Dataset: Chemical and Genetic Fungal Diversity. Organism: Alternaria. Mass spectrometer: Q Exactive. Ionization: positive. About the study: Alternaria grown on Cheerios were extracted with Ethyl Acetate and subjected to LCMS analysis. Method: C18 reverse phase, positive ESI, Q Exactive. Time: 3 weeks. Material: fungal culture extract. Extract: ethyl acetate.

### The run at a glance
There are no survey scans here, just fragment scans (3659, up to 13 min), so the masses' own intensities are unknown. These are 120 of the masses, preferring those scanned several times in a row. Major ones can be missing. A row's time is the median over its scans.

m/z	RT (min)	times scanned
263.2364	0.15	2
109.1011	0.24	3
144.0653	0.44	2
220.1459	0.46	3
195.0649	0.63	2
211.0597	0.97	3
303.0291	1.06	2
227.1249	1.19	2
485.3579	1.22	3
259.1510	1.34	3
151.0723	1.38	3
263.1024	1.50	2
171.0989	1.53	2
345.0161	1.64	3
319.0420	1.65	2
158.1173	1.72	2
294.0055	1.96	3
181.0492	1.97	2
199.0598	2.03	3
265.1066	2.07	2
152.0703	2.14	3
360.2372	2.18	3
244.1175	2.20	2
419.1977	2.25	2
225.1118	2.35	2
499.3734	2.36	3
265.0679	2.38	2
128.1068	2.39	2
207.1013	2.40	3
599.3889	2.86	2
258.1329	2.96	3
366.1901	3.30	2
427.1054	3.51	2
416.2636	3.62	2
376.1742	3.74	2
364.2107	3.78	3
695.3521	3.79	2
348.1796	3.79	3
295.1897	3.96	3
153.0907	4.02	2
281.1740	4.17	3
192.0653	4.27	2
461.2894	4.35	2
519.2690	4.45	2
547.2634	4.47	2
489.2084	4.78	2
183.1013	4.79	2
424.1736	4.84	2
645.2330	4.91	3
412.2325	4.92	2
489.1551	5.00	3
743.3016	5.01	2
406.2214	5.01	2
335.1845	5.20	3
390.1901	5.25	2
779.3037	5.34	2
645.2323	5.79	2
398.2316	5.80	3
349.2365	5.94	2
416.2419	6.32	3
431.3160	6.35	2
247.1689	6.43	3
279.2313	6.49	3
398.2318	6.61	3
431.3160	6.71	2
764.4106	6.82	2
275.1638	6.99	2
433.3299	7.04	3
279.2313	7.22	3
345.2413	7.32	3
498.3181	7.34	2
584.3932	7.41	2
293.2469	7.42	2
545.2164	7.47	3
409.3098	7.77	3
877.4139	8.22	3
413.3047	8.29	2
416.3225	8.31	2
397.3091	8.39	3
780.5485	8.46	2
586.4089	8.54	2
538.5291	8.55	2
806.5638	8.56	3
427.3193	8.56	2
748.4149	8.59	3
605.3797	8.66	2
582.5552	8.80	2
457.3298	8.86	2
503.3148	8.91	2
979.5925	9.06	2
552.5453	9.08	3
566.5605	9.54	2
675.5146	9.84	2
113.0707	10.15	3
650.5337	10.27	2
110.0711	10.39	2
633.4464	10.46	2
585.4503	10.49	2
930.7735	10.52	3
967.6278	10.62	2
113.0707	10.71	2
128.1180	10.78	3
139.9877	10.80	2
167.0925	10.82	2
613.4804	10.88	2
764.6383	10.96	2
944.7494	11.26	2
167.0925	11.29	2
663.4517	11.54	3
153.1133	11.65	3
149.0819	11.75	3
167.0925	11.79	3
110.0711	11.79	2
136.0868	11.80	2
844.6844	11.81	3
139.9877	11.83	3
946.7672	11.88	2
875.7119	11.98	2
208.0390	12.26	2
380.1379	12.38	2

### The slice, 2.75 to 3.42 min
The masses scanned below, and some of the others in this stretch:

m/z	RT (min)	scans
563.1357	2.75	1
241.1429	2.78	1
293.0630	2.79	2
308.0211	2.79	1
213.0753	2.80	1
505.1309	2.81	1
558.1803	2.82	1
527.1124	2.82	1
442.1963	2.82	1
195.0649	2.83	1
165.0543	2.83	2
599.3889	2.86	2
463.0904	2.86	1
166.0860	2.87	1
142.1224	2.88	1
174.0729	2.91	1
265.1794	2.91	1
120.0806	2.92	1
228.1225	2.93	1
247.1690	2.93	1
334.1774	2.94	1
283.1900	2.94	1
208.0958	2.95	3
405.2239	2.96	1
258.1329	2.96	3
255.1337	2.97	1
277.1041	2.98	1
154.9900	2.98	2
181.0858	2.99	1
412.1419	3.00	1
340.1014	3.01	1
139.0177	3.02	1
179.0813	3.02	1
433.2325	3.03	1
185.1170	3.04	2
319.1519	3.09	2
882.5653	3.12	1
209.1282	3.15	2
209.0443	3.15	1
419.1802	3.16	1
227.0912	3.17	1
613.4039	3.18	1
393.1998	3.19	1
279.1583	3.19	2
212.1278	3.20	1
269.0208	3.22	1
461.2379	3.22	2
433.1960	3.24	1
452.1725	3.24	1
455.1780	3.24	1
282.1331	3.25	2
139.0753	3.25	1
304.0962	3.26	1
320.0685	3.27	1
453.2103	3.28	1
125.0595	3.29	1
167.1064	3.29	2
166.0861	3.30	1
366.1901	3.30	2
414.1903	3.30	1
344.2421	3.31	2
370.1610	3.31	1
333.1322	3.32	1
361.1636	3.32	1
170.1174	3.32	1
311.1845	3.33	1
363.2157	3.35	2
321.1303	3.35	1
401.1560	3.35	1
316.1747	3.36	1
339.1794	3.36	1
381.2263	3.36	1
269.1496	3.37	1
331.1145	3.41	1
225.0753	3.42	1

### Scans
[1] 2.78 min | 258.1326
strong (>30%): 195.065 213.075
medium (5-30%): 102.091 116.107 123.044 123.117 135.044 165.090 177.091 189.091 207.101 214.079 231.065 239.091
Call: Likely formula C12H16O5 ([M+NH4]+, ion C12H20NO5+).
Peaks: 123.044 C7H7O2+ loss of C5H13NO3 | 123.117 C9H15+ loss of C3H5NO5 | 135.044 C8H7O2+ | 165.090 C10H13O2+ loss of C2H7NO3 | 177.091 C11H13O2+ | 195.065 C10H11O4+ | 213.075 C10H13O5+ loss of C2H7N

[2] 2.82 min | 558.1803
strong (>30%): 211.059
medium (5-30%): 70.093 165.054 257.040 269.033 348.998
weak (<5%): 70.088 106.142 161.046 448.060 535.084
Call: Best ion formula, uncertain: C24H32NO14+.
Peaks: 165.054 C9H9O3+ | 211.059 C10H11O5+

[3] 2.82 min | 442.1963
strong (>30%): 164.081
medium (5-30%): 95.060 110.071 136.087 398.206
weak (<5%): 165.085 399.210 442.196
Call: Likely formula C23H27N3O6 ([M+H]+, ion C23H28N3O6+).
Peaks: 95.060 C5H7N2+ | 110.071 C5H8N3+ | 136.087 C7H10N3+ | 164.081 C8H10N3O+ | 398.206 C22H28N3O4+ loss of CO2 | 442.196 C23H28N3O6+ (precursor)

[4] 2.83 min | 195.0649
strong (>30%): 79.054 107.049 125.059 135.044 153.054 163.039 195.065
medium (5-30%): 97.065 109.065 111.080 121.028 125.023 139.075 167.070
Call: Ion formula C10H11O4+; adduct and structure open.
Peaks: 79.054 C6H7+ loss of C4H4O4 | 97.065 C6H9O+ loss of C4H2O3 | 107.049 C7H7O+ loss of C3H4O3 | 109.065 C7H9O+ loss of C3H2O3 | 111.080 C7H11O+ loss of C3O3 | 121.028 C7H5O2+ loss of C3H6O2 | 125.023 C6H5O3+ loss of C4H6O | 125.059 C7H9O2+ loss of C3H2O2 | 135.044 C8H7O2+ loss of C2H4O2 | 139.075 C8H11O2+ loss of C2O2 | 153.054 C8H9O3+ loss of C2H2O | 163.039 C9H7O3+ loss of CH4O | 167.070 C9H11O3+ loss of CO | 195.065 C10H11O4+ (precursor)

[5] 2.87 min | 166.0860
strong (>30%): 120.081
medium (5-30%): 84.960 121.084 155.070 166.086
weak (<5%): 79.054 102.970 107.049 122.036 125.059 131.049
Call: Likely formula C9H11NO2 ([M+H]+, ion C9H12NO2+).
Peaks: 120.081 C8H10N+ loss of CH2O2 | 166.086 C9H12NO2+ (precursor)
Chance of each structure for C9H11NO2 [M+H]+: Phenylalanine, NC(Cc1ccccc1)C(=O)O, p=0.40 | other, p=0.60

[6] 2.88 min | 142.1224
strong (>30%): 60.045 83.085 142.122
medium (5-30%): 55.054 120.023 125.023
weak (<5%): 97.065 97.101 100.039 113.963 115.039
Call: Likely formula C8H15NO ([M+H]+, ion C8H16NO+).
Peaks: 55.054 C4H7+ loss of C4H9NO | 60.045 C2H6NO+ loss of C6H10 | 83.085 C6H11+ loss of C2H5NO | 142.122 C8H16NO+ (precursor)
Chance of each structure for C8H15NO [M+H]+: N-Cyclohexylacetamide, CC(=O)NC1CCCCC1, p=0.47 | other, p=0.53

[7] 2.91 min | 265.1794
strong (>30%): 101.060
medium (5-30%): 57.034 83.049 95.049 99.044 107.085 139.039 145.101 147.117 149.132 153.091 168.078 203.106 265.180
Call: Ion formula C16H25O3+; adduct and structure open.
Peaks: 57.034 C3H5O+ | 83.049 C5H7O+ loss of C11H18O2 | 95.049 C6H7O+ loss of C10H18O2 | 99.044 C5H7O2+ loss of C11H18O | 101.060 C5H9O2+ loss of C11H16O | 107.085 C8H11+ loss of C8H14O3 | 139.039 C7H7O3+ loss of C9H18 | 145.101 C11H13+ loss of C5H12O3 | 147.117 C11H15+ loss of C5H10O3 | 149.132 C11H17+ loss of C5H8O3 | 153.091 C9H13O2+ loss of C7H12O | 168.078 C9H12O3+• | 203.106 C13H15O2+ | 265.180 C16H25O3+ (precursor)

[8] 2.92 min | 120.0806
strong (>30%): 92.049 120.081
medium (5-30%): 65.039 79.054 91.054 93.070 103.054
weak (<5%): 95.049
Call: Ion formula C8H10N+; adduct and structure open.
Peaks: 65.039 C5H5+ loss of C3H5N | 79.054 C6H7+ loss of C2H3N | 91.054 C7H7+ loss of CH3N | 92.049 C6H6N+ loss of C2H4 | 93.070 C7H9+ loss of HCN | 103.054 C8H7+ loss of NH3 | 120.081 C8H10N+ (precursor)

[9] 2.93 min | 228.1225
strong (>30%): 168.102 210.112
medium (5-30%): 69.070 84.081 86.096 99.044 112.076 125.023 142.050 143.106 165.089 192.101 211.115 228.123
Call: Likely formula C11H17NO4 ([M+H]+, ion C11H18NO4+).
Peaks: 69.070 C5H9+ loss of C6H9NO4 | 84.081 C5H10N+ loss of C6H8O4 | 86.096 C5H12N+ loss of C6H6O4 | 99.044 C5H7O2+ loss of C6H11NO2 | 112.076 C6H10NO+ loss of C5H8O3 | 125.023 C6H5O3+ loss of C5H13NO | 142.050 C6H8NO3+ loss of C5H10O | 143.106 C8H15O2+ loss of C3H3NO2 | 168.102 C9H14NO2+ loss of C2H4O2 | 192.101 C11H14NO2+ loss of 2 H2O | 210.112 C11H16NO3+ loss of H2O | 228.123 C11H18NO4+ (precursor)

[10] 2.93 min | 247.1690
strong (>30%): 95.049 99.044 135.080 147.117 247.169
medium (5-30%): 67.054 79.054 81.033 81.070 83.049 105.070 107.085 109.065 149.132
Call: Ion formula C16H23O2+; adduct and structure open.
Peaks: 67.054 C5H7+ loss of C11H16O2 | 79.054 C6H7+ loss of C10H16O2 | 81.033 C5H5O+ loss of C11H18O | 81.070 C6H9+ loss of C10H14O2 | 83.049 C5H7O+ loss of C11H16O | 95.049 C6H7O+ loss of C10H16O | 99.044 C5H7O2+ loss of C11H16 | 105.070 C8H9+ loss of C8H14O2 | 107.085 C8H11+ loss of C8H12O2 | 109.065 C7H9O+ loss of C9H14O | 135.080 C9H11O+ loss of C7H12O | 147.117 C11H15+ loss of C5H8O2 | 149.132 C11H17+ loss of C5H6O2 | 247.169 C16H23O2+ (precursor)

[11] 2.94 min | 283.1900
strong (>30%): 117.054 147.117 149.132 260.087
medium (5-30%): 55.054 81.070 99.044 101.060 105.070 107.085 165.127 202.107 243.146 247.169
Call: Likely formula C16H26O4 ([M+H]+, ion C16H27O4+).
Peaks: 55.054 C4H7+ | 81.070 C6H9+ | 99.044 C5H7O2+ loss of C11H20O2 | 101.060 C5H9O2+ loss of C11H18O2 | 105.070 C8H9+ loss of C8H18O4 | 107.085 C8H11+ loss of C8H16O4 | 117.054 C5H9O3+ loss of C11H18O | 147.117 C11H15+ loss of C5H12O4 | 149.132 C11H17+ loss of C5H10O4 | 165.127 C11H17O+ loss of C5H10O3 | 247.169 C16H23O2+ loss of 2 H2O

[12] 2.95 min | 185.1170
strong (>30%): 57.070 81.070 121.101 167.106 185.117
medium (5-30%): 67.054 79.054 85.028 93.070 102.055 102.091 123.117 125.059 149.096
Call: Likely formula C10H16O3 ([M+H]+, ion C10H17O3+).
Peaks: 57.070 C4H9+ loss of C6H8O3 | 67.054 C5H7+ loss of C5H10O3 | 79.054 C6H7+ loss of C4H10O3 | 81.070 C6H9+ loss of C4H8O3 | 85.028 C4H5O2+ loss of C6H12O | 93.070 C7H9+ loss of C3H8O3 | 121.101 C9H13+ loss of CH2O2 + H2O | 123.117 C9H15+ loss of CH2O3 | 125.059 C7H9O2+ loss of C3H8O | 149.096 C10H13O+ loss of 2 H2O | 167.106 C10H15O2+ loss of H2O | 185.117 C10H17O3+ (precursor)

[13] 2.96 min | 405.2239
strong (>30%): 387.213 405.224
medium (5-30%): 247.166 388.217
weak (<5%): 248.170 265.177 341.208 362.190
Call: Likely formula C21H34O6 ([M+Na]+, ion C21H34NaO6+).
Peaks: 247.166 C14H24NaO2+ loss of C7H10O4 | 387.213 C21H32NaO5+ loss of H2O | 405.224 C21H34NaO6+ (precursor)

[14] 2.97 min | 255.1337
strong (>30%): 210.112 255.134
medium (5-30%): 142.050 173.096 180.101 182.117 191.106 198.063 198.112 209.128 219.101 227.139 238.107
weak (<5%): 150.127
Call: Likely formula C12H18N2O4 ([M+H]+, ion C12H19N2O4+).
Peaks: 142.050 C6H8NO3+ loss of C6H11NO | 150.127 C10H16N+ loss of C2H3NO4 | 180.101 C10H14NO2+ loss of C2H5NO2 | 182.117 C10H16NO2+ loss of C2H3NO2 | 198.063 C8H10N2O4+• | 198.112 C10H16NO3+ loss of C2H3NO | 209.128 C11H17N2O2+ loss of CH2O2 | 210.112 C11H16NO3+ loss of CH3NO | 227.139 C11H19N2O3+ loss of CO | 238.107 C12H16NO4+ loss of NH3 | 255.134 C12H19N2O4+ (precursor)

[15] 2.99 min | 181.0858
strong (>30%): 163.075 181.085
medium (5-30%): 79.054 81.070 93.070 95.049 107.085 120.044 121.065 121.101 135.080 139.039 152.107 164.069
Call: Ion formula C10H13O3+; adduct and structure open.
Peaks: 79.054 C6H7+ loss of C4H6O3 | 81.070 C6H9+ loss of C4H4O3 | 93.070 C7H9+ loss of C3H4O3 | 95.049 C6H7O+ loss of C4H6O2 | 107.085 C8H11+ loss of C2H2O3 | 121.065 C8H9O+ loss of C2H4O2 | 135.080 C9H11O+ loss of CH2O2 | 139.039 C7H7O3+ loss of C3H6 | 163.075 C10H11O2+ loss of H2O | 181.085 C10H13O3+ (precursor)

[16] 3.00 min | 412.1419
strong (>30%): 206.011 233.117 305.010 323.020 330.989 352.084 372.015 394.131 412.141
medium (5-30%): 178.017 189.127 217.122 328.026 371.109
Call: Likely formula C19H25NO7S ([M+H]+, ion C19H26NO7S+). A better scan would help confirm this.
Peaks: 178.017 C5H8NO4S+ | 189.127 C13H17O+ | 206.011 C6H8NO5S+ | 217.122 C14H17O2+ loss of C5H9NO5S | 233.117 C14H17O3+ loss of C5H9NO4S | 352.084 C16H18NO6S+ loss of C3H8O | 394.131 C19H24NO6S+ loss of H2O | 412.141 C19H26NO7S+ (precursor)
Chance of each structure for C19H25NO7S [M+H]+: CC1CCCC(SCC(N)C(=O)O)CC(=O)c2c(O)cc(O)cc2CC(=O)O1 (in silico), p=0.18 | other, p=0.82

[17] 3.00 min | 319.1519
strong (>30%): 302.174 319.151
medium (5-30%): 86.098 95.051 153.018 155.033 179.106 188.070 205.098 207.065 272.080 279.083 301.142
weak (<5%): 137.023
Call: Losses from the precursor: H2O to 301.142. Fragments with one fitting formula: 155.033 C7H7O4+, 137.023 C7H5O3+. No confident formula. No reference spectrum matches.

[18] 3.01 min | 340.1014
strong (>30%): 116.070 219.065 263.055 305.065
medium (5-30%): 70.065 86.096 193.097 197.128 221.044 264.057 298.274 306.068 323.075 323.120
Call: Ion formula C15H18NO8+; adduct and structure open.
Peaks: 219.065 C12H11O4+ loss of C3H7NO4 | 221.044 C11H9O5+ loss of C4H9NO3 | 263.055 C13H11O6+ loss of C2H7NO2 | 305.065 C15H13O7+ loss of H2O + NH3 | 323.075 C15H15O8+ loss of NH3

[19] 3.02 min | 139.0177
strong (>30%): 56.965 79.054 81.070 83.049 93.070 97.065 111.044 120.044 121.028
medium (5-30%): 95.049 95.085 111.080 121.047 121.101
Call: No confident formula. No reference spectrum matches.

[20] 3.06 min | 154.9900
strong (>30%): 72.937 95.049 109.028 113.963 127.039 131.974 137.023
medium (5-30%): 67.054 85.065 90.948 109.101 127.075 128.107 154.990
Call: Likely iron adduct ion: FeC4H7N2O+.

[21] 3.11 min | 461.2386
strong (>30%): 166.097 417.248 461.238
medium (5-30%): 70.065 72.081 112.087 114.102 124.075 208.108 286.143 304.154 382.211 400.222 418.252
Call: Likely formula C23H32N4O6 ([M+H]+, ion C23H33N4O6+).
Peaks: 70.065 C4H8N+ | 72.081 C4H10N+ | 112.087 C5H10N3+ | 114.102 C5H12N3+ | 124.075 C7H10NO+ | 166.097 C8H12N3O+ | 208.108 C10H14N3O2+ | 286.143 C17H20NO3+ loss of C6H13N3O3 | 304.154 C17H22NO4+ loss of C6H11N3O2 | 382.211 C22H28N3O3+ loss of CH5NO3 | 400.222 C22H30N3O4+ loss of CH3NO2 | 417.248 C22H33N4O4+ loss of CO2 | 461.238 C23H33N4O6+ (precursor)

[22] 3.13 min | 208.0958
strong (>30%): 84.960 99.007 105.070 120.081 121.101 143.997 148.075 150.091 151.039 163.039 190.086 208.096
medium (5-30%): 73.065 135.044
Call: Best ion formula, uncertain: C11H14NO3+.
Peaks: 73.065 C4H9O+ loss of C7H5NO2 | 99.007 C4H3O3+ loss of C7H11N | 105.070 C8H9+ loss of C3H5NO3 | 120.081 C8H10N+ loss of C3H4O3 | 121.101 C9H13+ loss of C2HNO3 | 135.044 C8H7O2+ loss of C3H7NO | 148.075 C9H10NO+ loss of C2H4O2 | 150.091 C9H12NO+ loss of C2H2O2 | 151.039 C8H7O3+ loss of C3H7N | 163.039 C9H7O3+ loss of C2H7N | 190.086 C11H12NO2+ loss of H2O | 208.096 C11H14NO3+ (precursor)

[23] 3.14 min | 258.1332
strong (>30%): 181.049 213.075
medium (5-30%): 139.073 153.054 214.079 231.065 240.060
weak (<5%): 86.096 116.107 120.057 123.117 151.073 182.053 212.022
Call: Likely formula C12H16O5 ([M+NH4]+, ion C12H20NO5+). A better scan would help confirm this.
Peaks: 153.054 C8H9O3+ loss of C4H11NO2 | 181.049 C9H9O4+ | 213.075 C10H13O5+ loss of C2H7N

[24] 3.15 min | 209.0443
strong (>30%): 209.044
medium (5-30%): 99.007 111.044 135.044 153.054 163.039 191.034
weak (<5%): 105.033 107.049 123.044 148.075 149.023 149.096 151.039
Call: Ion formula C10H9O5+; adduct and structure open.
Peaks: 99.007 C4H3O3+ loss of C6H6O2 | 105.033 C7H5O+ loss of C3H4O4 | 107.049 C7H7O+ loss of C3H2O4 | 111.044 C6H7O2+ loss of C4H2O3 | 123.044 C7H7O2+ loss of C3H2O3 | 135.044 C8H7O2+ loss of C2H2O3 | 149.023 C8H5O3+ loss of C2H4O2 | 151.039 C8H7O3+ loss of C2H2O2 | 153.054 C8H9O3+ loss of C2O2 | 163.039 C9H7O3+ loss of CH2O2 | 191.034 C10H7O4+ loss of H2O | 209.044 C10H9O5+ (precursor)

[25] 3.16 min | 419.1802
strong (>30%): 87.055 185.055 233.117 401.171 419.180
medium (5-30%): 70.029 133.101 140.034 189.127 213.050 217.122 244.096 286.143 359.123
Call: Best ion formula, uncertain: C21H27N2O7+.
Peaks: 70.029 C3H4NO+ | 87.055 C3H7N2O+ | 140.034 C6H6NO3+ | 185.055 C7H9N2O4+ | 189.127 C13H17O+ | 213.050 C8H9N2O5+ | 217.122 C14H17O2+ | 233.117 C14H17O3+ loss of C7H10N2O4 | 244.096 C14H14NO3+ loss of C7H13NO4 | 286.143 C17H20NO3+ loss of C4H7NO4 | 359.123 C18H19N2O6+ loss of C3H8O | 401.171 C21H25N2O6+ loss of H2O | 419.180 C21H27N2O7+ (precursor)

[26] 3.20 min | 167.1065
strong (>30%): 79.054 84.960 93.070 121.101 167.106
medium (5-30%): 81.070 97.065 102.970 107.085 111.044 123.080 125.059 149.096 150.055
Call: Likely formula C10H14O2 ([M+H]+, ion C10H15O2+).
Peaks: 79.054 C6H7+ loss of C4H8O2 | 81.070 C6H9+ loss of C4H6O2 | 93.070 C7H9+ loss of C3H6O2 | 97.065 C6H9O+ loss of C4H6O | 107.085 C8H11+ loss of C2H4O2 | 111.044 C6H7O2+ loss of C4H8 | 121.101 C9H13+ loss of CH2O2 | 123.080 C8H11O+ loss of C2H4O | 125.059 C7H9O2+ loss of C3H6 | 149.096 C10H13O+ loss of H2O | 167.106 C10H15O2+ (precursor)
Chance of each structure for C10H14O2 [M+H]+: Perillic acid, C=C(C)C1CC=C(C(=O)O)CC1, p=0.20 | myrtenic acid, CC1(C)C2CC=C(C(=O)O)C1C2, p=0.06 | other, p=0.74

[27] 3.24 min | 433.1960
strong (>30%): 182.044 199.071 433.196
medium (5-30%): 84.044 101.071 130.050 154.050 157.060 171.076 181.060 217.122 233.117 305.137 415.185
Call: Likely formula C22H28N2O7 ([M+H]+, ion C22H29N2O7+).
Peaks: 84.044 C4H6NO+ | 101.071 C4H9N2O+ | 130.050 C5H8NO3+ | 154.050 C7H8NO3+ | 157.060 C6H9N2O3+ | 171.076 C7H11N2O3+ | 181.060 C8H9N2O3+ | 182.044 C8H8NO4+ | 199.071 C8H11N2O4+ | 217.122 C14H17O2+ | 233.117 C14H17O3+ | 305.137 C17H21O5+ loss of C5H8N2O2 | 415.185 C22H27N2O6+ loss of H2O | 433.196 C22H29N2O7+ (precursor)

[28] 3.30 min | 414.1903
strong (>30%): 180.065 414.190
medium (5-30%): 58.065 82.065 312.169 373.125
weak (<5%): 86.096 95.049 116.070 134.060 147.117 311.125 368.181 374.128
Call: Likely formula C23H27NO6 ([M+H]+, ion C23H28NO6+).
Peaks: 58.065 C3H8N+ | 82.065 C5H8N+ | 86.096 C5H12N+ | 95.049 C6H7O+ | 116.070 C5H10NO2+ | 134.060 C8H8NO+ | 147.117 C11H15+ | 180.065 C9H10NO3+ | 414.190 C23H28NO6+ (precursor)

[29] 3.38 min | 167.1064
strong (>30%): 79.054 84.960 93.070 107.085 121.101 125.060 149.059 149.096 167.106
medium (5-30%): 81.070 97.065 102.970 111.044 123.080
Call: Likely formula C10H14O2 ([M+H]+, ion C10H15O2+).
Peaks: 79.054 C6H7+ loss of C4H8O2 | 81.070 C6H9+ loss of C4H6O2 | 93.070 C7H9+ loss of C3H6O2 | 97.065 C6H9O+ loss of C4H6O | 107.085 C8H11+ loss of C2H4O2 | 111.044 C6H7O2+ loss of C4H8 | 121.101 C9H13+ loss of CH2O2 | 123.080 C8H11O+ loss of C2H4O | 125.060 C7H9O2+ loss of C3H6 | 149.096 C10H13O+ loss of H2O | 167.106 C10H15O2+ (precursor)
Chance of each structure for C10H14O2 [M+H]+: Perillic acid, C=C(C)C1CC=C(C(=O)O)CC1, p=0.20 | myrtenic acid, CC1(C)C2CC=C(C(=O)O)C1C2, p=0.06 | other, p=0.74

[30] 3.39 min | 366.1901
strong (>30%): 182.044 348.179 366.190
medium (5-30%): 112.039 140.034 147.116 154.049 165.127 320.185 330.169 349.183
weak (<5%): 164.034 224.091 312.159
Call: Likely formula C19H27NO6 ([M+H]+, ion C19H28NO6+).
Peaks: 112.039 C5H6NO2+ | 140.034 C6H6NO3+ | 147.116 C11H15+ | 154.049 C7H8NO3+ | 165.127 C11H17O+ | 182.044 C8H8NO4+ loss of C11H20O2 | 312.159 C19H22NO3+ loss of 3 H2O | 320.185 C18H26NO4+ loss of CH2O2 | 330.169 C19H24NO4+ loss of 2 H2O | 348.179 C19H26NO5+ loss of H2O | 366.190 C19H28NO6+ (precursor)

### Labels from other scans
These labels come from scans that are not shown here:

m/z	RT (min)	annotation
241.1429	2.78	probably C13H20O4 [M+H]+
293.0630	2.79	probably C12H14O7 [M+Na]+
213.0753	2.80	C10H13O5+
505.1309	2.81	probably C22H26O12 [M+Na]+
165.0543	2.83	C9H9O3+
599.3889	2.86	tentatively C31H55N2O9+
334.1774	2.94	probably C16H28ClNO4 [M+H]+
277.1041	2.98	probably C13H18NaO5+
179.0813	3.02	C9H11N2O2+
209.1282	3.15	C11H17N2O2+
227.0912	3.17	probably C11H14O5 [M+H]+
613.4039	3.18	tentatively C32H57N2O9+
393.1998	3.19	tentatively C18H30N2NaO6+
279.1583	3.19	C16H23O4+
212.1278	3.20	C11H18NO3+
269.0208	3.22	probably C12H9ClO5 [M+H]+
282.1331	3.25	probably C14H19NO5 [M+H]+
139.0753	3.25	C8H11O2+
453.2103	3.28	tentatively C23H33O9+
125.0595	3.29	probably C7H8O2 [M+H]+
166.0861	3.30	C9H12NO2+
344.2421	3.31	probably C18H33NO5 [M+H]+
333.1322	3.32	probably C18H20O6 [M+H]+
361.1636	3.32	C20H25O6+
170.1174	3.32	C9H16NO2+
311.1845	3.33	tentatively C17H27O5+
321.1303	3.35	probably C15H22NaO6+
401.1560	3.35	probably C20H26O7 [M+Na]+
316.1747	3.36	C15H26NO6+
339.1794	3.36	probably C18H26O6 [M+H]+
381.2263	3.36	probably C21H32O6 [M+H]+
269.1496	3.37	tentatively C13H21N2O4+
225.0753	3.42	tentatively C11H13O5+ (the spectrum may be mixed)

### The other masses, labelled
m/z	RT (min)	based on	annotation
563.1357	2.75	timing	probably [2M+Na]+ of the molecule that gives 293.0630 (C12H14O7)
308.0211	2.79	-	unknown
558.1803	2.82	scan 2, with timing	probably [2M+NH4]+ of the molecule that gives 293.0630 (C12H14O7)
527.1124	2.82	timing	probably [M+2Na-H]+ of the molecule that gives 505.1309 (C22H26O12)
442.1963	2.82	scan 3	probably C23H27N3O6 [M+H]+
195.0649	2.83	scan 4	C10H11O4+
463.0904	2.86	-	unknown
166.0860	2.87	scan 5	probably C9H11NO2 [M+H]+
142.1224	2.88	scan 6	probably C8H15NO [M+H]+
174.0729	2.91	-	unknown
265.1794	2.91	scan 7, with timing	probably [M+H-H2O]+ of the molecule that gives 283.1900 (C16H26O4)
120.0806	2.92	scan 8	C8H10N+
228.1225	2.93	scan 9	probably C11H17NO4 [M+H]+
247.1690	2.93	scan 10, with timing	probably [M+H-2H2O]+ of the molecule that gives 283.1900 (C16H26O4)
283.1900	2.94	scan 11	probably C16H26O4 [M+H]+
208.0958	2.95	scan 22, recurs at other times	tentatively C11H14NO3+ (perhaps background, or a peak's tail)
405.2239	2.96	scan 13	probably C21H34O6 [M+Na]+
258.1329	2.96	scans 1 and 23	probably C12H16O5 [M+NH4]+
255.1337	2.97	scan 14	probably C12H18N2O4 [M+H]+
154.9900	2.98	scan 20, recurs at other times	probably an iron adduct ion (perhaps background, or a peak's tail)
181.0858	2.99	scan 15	C10H13O3+
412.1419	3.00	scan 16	probably C19H25NO7S [M+H]+
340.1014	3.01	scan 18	C15H18NO8+
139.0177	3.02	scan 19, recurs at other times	unknown (perhaps background, or a peak's tail)
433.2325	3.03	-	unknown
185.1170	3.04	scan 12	probably C10H16O3 [M+H]+
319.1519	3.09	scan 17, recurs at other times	unknown (perhaps background, or a peak's tail)
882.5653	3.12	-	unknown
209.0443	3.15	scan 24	C10H9O5+
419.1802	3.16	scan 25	tentatively C21H27N2O7+
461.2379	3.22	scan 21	probably C23H32N4O6 [M+H]+
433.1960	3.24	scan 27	probably C22H28N2O7 [M+H]+
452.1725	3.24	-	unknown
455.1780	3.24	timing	probably [M+Na]+ of the molecule that gives 433.1960 (C22H28N2O7)
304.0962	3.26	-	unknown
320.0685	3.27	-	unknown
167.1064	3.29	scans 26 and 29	probably C10H14O2 [M+H]+
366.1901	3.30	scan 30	probably C19H27NO6 [M+H]+
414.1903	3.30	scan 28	probably C23H27NO6 [M+H]+
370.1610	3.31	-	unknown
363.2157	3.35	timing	probably [M+H-H2O]+ of the molecule that gives 381.2263 (C21H32O6)
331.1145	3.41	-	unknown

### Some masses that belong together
- At 2.79 min, 3 masses probably come from one molecule, C12H14O7: 293.0630 [M+Na]+, 563.1357 [2M+Na]+ and 558.1803 [2M+NH4]+.
- At 2.81 min, 2 masses probably come from one molecule, C22H26O12: 505.1309 [M+Na]+ and 527.1124 [M+2Na-H]+.
- At 2.94 min, 3 masses probably come from one molecule, C16H26O4: 283.1900 [M+H]+, 265.1794 [M+H-H2O]+ and 247.1690 [M+H-2H2O]+.
- At 3.24 min, 2 masses probably come from one molecule, C22H28N2O7: 433.1960 [M+H]+ and 455.1780 [M+Na]+.
- At 3.36 min, 2 masses probably come from one molecule, C21H32O6: 381.2263 [M+H]+ and 363.2157 [M+H-H2O]+.